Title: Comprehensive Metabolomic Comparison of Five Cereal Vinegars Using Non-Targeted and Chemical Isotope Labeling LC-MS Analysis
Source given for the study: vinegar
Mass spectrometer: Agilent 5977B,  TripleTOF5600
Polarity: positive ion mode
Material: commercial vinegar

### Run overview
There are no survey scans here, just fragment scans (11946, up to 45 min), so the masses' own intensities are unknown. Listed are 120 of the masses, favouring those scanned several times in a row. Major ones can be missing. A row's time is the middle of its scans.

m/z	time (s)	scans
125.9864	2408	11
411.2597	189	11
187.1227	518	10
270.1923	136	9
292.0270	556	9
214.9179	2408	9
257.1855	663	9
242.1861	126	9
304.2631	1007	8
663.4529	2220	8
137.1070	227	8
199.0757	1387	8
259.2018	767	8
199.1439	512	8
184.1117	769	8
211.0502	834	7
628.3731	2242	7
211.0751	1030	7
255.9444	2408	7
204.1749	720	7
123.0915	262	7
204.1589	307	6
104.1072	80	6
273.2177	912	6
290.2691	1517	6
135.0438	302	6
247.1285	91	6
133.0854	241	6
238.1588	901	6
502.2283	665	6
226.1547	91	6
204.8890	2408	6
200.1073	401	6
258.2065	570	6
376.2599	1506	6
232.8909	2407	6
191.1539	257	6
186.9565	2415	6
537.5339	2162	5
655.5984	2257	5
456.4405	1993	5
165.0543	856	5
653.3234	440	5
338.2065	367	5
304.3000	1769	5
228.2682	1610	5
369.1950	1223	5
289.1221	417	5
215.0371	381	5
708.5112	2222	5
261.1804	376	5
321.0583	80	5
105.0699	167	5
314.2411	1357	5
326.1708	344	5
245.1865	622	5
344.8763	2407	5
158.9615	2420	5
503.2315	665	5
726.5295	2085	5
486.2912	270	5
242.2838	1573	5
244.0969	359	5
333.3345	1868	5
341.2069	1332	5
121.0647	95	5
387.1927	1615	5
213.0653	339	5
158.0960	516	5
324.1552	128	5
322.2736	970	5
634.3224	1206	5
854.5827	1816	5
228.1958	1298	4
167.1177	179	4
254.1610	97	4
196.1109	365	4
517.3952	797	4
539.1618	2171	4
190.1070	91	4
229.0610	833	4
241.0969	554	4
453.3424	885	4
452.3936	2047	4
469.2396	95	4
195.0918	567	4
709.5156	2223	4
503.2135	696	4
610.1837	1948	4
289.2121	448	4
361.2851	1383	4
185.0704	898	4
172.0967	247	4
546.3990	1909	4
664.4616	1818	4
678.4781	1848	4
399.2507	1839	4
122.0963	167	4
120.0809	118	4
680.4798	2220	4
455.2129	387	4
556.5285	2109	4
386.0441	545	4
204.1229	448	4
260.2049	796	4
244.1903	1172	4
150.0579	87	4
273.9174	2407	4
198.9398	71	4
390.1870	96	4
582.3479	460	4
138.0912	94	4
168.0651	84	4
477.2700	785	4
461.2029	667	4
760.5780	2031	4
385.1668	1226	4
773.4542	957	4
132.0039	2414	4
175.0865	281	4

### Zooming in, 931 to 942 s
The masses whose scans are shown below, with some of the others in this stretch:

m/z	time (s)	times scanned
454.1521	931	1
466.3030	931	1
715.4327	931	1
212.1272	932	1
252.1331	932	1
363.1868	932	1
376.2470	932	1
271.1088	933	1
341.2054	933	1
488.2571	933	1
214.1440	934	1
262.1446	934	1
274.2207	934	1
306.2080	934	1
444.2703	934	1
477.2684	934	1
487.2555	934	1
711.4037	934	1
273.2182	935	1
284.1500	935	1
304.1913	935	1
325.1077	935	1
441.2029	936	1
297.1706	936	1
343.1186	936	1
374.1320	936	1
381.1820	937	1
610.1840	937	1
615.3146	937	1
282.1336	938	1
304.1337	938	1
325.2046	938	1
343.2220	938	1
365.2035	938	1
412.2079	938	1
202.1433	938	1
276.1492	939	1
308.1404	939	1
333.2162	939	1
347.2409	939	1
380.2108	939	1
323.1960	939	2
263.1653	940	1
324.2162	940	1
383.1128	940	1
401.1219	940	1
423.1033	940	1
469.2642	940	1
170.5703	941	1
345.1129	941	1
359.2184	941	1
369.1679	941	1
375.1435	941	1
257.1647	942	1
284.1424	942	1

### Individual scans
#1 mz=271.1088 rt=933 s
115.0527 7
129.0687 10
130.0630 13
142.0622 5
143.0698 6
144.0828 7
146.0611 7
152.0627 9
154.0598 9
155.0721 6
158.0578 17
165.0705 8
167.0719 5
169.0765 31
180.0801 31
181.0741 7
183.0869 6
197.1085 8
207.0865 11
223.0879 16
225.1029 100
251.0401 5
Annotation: Best ion formula, uncertain: C15H15N2O3+. A better scan would help confirm this.
Chance of each structure for C15H14N2O3 [M+H]+:
- Cuscutamine, O=C(O)C1Cc2c([nH]c3ccccc23)C2CCC(=O)N12 0.18
- O=C(O)C1c2[nH]c3ccccc3c2C2CCCN1C2=O 0.03
- not listed 0.79
Peak formulas, by exact mass:
- 225.1029 = C14H13N2O+
- 223.0879 = C14H11N2O+
- 197.1085 = C13H13N2+
- 180.0801 = C13H10N+
- 169.0765 = C11H9N2+
- 165.0705 = C13H9+
- 146.0611 = C9H8NO+
- 143.0698 = C7H11O3+

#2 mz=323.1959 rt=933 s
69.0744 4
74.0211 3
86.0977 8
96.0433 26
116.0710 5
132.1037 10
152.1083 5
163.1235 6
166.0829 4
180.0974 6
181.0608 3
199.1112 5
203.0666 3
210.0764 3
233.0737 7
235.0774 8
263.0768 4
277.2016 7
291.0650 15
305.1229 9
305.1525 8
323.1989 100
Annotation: Best ion formula, uncertain: C17H27N2O4+. Another ion of the same compound would help confirm this.

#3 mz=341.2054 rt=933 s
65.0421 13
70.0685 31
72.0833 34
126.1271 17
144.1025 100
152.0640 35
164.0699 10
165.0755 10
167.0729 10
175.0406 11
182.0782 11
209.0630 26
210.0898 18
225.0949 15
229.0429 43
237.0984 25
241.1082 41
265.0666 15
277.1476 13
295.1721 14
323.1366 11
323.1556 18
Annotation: Ion formula C17H29N2O5+; adduct and structure open. A better scan would help confirm this.

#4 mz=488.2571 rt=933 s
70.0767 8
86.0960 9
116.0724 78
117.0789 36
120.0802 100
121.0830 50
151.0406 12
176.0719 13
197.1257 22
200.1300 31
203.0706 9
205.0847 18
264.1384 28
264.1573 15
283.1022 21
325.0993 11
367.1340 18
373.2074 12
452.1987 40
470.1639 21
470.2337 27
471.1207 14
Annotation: Ion formula C25H35N4O6+; adduct and structure open. The selected precursor is its M+1 isotope peak.

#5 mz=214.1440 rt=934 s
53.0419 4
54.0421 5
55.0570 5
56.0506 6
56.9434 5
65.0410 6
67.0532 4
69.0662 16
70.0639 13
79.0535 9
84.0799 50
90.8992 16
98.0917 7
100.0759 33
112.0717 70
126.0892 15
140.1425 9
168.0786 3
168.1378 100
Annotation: Ion C11H20NO3+, likely [M+H]+ of C11H19NO3; structure open.
Chance of each structure for C11H19NO3 [M+H]+:
- 4-methyl-2-(2-oxopiperidin-1-yl)pentanoic acid, CC(C)CC(C(=O)O)N1CCCCC1=O 0.17
- 2-(2-oxopiperidin-1-yl)hexanoic acid, CCCCC(C(=O)O)N1CCCCC1=O 0.03
- not listed 0.80
Peak formulas, by exact mass:
- 168.1378 = C10H18NO+
- 100.0759 = C5H10NO+
- 84.0799 = C5H10N+
- 79.0535 = C6H7+
- 56.0506 = C3H6N+

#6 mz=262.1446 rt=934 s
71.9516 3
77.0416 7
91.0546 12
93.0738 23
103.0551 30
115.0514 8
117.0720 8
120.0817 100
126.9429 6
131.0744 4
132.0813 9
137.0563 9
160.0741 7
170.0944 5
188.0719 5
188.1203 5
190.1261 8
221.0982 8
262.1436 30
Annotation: Best ion formula, uncertain: C15H20NO3+.
Peak formulas, by exact mass:
- 262.1436 = precursor
- 188.0719 = C11H10NO2+
- 132.0813 = C9H10N+
- 120.0817 = C8H10N+
- 103.0551 = C8H7+
- 91.0546 = C7H7+

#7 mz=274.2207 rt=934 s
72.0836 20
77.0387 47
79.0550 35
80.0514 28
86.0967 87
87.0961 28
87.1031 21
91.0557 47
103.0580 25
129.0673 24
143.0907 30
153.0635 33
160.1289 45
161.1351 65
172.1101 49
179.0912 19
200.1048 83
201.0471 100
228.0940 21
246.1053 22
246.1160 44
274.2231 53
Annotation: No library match. No formula scored well. Small ions: 86.0967 C5H12N+.

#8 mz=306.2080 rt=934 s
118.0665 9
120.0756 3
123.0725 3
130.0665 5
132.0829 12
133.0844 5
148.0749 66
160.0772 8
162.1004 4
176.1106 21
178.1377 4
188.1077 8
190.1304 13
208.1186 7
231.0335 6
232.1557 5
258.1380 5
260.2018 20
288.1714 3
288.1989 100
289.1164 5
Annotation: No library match. No formula scored well. Neutral losses: H2O to 288.1989. Small ions: 118.0665 C8H8N+.

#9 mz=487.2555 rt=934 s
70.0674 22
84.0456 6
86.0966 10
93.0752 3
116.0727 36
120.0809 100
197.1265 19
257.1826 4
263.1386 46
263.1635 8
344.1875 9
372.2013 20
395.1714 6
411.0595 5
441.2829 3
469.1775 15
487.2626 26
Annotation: Ion C25H35N4O6+, likely [M+H]+ of C25H34N4O6; structure open. Class: Polypeptides.
Chance of each structure for C25H34N4O6 [M+H]+:
- CCC(C)C(NC(=O)C1CCC(=O)N1)C(=O)NC(Cc1ccccc1)C(=O)N1CCCC1C(=O)O (in silico) 0.14
- CC(C)CC(NC(=O)C1CCC(=O)N1)C(=O)NC(Cc1ccccc1)C(=O)N1CCCC1C(=O)O (in silico) 0.03
- not listed 0.83
Peak formulas, by exact mass:
- 372.2013 = C16H28N4O6+•
- 344.1875 = C20H26NO4+
- 263.1386 = C14H19N2O3+
- 120.0809 = C8H10N+
- 86.0966 = C5H12N+
- 84.0456 = C4H6NO+

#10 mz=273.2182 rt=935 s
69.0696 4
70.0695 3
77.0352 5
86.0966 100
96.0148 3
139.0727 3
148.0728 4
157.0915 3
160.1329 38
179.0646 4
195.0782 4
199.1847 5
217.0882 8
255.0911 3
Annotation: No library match. Candidate ion formulas, none certain: C14H29N2O3+ 0.17. Small ions: 86.0966 C5H12N+.

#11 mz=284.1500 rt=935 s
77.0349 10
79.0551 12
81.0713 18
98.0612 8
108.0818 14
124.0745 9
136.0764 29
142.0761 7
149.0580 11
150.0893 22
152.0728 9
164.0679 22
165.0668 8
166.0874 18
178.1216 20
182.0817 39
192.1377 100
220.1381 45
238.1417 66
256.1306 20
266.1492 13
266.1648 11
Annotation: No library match. No formula scored well. Neutral losses: C8H13NO5 to 81.0713. Small ions: 136.0764 C8H10NO+, 108.0818 C7H10N+, 98.0612 C5H8NO+, 79.0551 C6H7+.

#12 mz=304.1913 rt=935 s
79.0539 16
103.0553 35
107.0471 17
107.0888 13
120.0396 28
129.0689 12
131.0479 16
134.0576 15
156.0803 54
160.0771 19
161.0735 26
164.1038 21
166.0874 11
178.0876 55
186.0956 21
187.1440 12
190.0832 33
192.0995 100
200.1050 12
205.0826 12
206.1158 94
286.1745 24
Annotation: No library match. No formula scored well. Small ions: 103.0553 C8H7+, 79.0539 C6H7+.

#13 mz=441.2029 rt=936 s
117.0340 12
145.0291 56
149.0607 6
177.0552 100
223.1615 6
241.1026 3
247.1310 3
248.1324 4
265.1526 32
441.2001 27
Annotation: Tentative: Diferuloyl putrescine (C24H28N2O6, [M+H]+), COc1cc(C=CC(=O)NCCCCNC(=O)C=Cc2ccc(O)c(OC)c2)ccc1O, or a close isomer.
Peak formulas, by exact mass:
- 441.2001 = precursor
- 177.0552 = C10H9O3+
- 149.0607 = C9H9O2+
- 145.0291 = C9H5O2+
- 117.0340 = C8H5O+

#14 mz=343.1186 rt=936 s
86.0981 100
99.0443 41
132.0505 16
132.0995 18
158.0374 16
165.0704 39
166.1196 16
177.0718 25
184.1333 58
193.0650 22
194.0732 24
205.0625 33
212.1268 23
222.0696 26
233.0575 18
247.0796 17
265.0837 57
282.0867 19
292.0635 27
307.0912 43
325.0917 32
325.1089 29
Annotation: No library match. No formula scored well. Neutral losses: H2O to 325.1089.

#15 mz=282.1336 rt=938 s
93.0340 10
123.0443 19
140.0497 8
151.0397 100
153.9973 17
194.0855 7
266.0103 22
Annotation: Best ion formula, uncertain: C14H20NO5+.
Peak formulas, by exact mass:
- 151.0397 = C8H7O3+
- 140.0497 = C10H6N+
- 123.0443 = C7H7O2+
- 93.0340 = C6H5O+

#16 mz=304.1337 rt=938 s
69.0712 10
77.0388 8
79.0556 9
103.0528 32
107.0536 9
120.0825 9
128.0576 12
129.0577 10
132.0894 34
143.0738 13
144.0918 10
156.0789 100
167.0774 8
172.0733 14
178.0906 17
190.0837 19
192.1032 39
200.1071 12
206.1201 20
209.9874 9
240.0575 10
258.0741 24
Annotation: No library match. No formula scored well. Small ions: 77.0388 C6H5+, 69.0712 C5H9+.

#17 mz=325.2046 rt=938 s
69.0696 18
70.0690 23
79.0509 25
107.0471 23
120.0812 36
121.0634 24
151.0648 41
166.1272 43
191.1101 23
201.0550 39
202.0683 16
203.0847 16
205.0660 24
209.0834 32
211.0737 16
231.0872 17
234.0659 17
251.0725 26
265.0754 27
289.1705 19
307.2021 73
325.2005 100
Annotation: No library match. No formula scored well. Small ions: 120.0812 C8H10N+, 69.0696 C5H9+.

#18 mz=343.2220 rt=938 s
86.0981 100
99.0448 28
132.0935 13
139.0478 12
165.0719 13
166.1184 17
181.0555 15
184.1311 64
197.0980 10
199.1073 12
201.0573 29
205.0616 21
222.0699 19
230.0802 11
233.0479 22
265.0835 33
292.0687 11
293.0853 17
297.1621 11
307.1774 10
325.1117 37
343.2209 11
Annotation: Best ion formula, uncertain: C17H31N2O5+. Some main peaks are unassigned, so the spectrum may be mixed.

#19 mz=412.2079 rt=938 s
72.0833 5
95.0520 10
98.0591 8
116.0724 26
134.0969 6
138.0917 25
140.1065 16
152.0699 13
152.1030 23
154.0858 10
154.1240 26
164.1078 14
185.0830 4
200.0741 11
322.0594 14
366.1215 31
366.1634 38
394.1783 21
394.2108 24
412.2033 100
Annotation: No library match. No formula scored well. Small ions: 154.1240 C9H16NO+, 134.0969 C9H12N+.

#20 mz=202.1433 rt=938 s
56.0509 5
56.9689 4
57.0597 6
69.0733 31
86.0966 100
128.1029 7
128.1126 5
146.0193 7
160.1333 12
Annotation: Ion C10H20NO3+, likely [M+H]+ of C10H19NO3; structure open.
Chance of each structure for C10H19NO3 [M+H]+:
- 3-methyl-2-(2-methylpropanoylamino)pentanoic acid, CCC(C)C(NC(=O)C(C)C)C(=O)O 0.18
- ethyl (2S,3S)-2-acetamido-3-methylpentanoate, CCOC(=O)C(NC(C)=O)C(C)CC 0.04
- N-butyryl-isoleucine, CCCC(=O)NC(C(=O)O)C(C)CC 0.04
- not listed 0.74
Peak formulas, by exact mass:
- 160.1333 = C8H18NO2+
- 86.0966 = C5H12N+

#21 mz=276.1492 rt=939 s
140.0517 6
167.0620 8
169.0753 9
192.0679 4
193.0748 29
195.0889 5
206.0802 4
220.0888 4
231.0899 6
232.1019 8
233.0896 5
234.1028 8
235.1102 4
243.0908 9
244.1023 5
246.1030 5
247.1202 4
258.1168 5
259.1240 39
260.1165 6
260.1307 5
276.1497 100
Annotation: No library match. No formula scored well. Neutral losses: NH3 to 259.1240, C3H6 to 234.1028.

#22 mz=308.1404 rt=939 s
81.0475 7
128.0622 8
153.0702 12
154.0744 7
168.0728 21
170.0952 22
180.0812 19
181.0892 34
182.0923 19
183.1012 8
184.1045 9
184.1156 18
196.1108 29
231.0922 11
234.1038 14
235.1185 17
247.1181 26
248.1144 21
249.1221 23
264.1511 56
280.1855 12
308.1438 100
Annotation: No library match. No formula scored well. Neutral losses: CO2 to 264.1511.

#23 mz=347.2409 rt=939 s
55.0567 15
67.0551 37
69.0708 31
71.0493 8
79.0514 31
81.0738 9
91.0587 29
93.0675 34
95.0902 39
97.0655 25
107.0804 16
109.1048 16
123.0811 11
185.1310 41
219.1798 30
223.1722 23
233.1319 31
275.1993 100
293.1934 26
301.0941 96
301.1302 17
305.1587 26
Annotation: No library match. No formula scored well. Small ions: 97.0655 C6H9O+, 69.0708 C5H9+, 67.0551 C5H7+.

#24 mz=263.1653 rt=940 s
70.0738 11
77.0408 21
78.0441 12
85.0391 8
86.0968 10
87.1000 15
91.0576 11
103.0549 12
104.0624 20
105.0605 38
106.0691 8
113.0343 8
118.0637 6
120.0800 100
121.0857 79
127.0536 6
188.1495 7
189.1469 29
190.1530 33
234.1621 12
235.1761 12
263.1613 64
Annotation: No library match. No formula scored well. Small ions: 103.0549 C8H7+, 86.0968 C5H12N+.

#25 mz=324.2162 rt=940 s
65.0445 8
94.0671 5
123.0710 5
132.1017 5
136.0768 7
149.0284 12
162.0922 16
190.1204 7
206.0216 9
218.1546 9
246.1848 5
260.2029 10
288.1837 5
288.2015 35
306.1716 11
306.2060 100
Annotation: Ion C18H30NO4+, likely [M+H]+ of C18H29NO4; structure open.
Peak formulas, by exact mass:
- 306.2060 = C18H28NO3+
- 260.2029 = C17H26NO+
- 246.1848 = C16H24NO+
- 218.1546 = C14H20NO+
- 162.0922 = C10H12NO+
- 136.0768 = C8H10NO+
- 132.1017 = C6H14NO2+

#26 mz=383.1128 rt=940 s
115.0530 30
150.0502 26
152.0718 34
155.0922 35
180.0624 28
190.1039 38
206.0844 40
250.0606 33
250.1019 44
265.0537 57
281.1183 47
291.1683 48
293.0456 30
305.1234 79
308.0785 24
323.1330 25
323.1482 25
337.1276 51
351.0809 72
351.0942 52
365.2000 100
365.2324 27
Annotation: Best ion formula, uncertain: C21H19O7+. Another ion of the same compound would help confirm this.

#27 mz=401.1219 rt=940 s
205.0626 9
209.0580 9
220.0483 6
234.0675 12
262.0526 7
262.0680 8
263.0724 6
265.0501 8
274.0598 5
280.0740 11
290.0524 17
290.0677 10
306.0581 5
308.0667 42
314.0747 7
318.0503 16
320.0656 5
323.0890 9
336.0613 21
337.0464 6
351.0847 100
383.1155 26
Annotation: Best ion formula, uncertain: C21H21O8+.
Peak formulas, by exact mass:
- 383.1155 = C21H19O7+
- 351.0847 = C20H15O6+
- 336.0613 = C19H12O6+•
- 308.0667 = C18H12O5+•
- 280.0740 = C17H12O4+•
- 265.0501 = C16H9O4+
- 263.0724 = C17H11O3+
- 234.0675 = C16H10O2+•

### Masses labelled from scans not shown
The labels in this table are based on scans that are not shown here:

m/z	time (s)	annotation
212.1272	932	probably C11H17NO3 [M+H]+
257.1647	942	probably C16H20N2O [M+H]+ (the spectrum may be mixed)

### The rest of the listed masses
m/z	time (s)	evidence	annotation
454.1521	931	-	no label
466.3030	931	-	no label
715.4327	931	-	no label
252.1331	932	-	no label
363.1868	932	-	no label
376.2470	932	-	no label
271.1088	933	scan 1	tentatively C15H15N2O3+
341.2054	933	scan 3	probably C17H29N2O5+
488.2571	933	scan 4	perhaps an isotope peak of C25H35N4O6+
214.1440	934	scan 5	probably C11H19NO3 [M+H]+
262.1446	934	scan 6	tentatively C15H20NO3+
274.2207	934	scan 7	no label
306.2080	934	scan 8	no label
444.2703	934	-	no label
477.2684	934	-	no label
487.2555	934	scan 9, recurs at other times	probably C25H34N4O6 [M+H]+ (perhaps background, or a peak's tail)
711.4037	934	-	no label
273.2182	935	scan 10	no label
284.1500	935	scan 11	no label
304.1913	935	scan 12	no label
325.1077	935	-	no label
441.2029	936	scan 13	tentatively Diferuloyl putrescine or an isomer, C24H28N2O6 [M+H]+
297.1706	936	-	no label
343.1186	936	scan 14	no label
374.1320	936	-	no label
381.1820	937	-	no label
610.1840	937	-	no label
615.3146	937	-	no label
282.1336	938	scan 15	tentatively C14H20NO5+
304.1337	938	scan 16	no label
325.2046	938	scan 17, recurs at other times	no label (perhaps background, or a peak's tail)
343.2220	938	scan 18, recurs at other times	tentatively C17H31N2O5+ (the spectrum may be mixed) (perhaps background, or a peak's tail)
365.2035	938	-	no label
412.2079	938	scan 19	no label
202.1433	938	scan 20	probably C10H19NO3 [M+H]+
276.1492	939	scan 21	no label
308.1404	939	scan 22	no label
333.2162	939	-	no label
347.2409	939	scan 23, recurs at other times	no label (perhaps background, or a peak's tail)
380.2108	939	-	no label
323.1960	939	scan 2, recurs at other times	tentatively C17H27N2O4+ (perhaps background, or a peak's tail)
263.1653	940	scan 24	no label
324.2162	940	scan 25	probably C18H29NO4 [M+H]+
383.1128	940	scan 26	tentatively C21H19O7+
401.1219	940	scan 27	tentatively C21H21O8+
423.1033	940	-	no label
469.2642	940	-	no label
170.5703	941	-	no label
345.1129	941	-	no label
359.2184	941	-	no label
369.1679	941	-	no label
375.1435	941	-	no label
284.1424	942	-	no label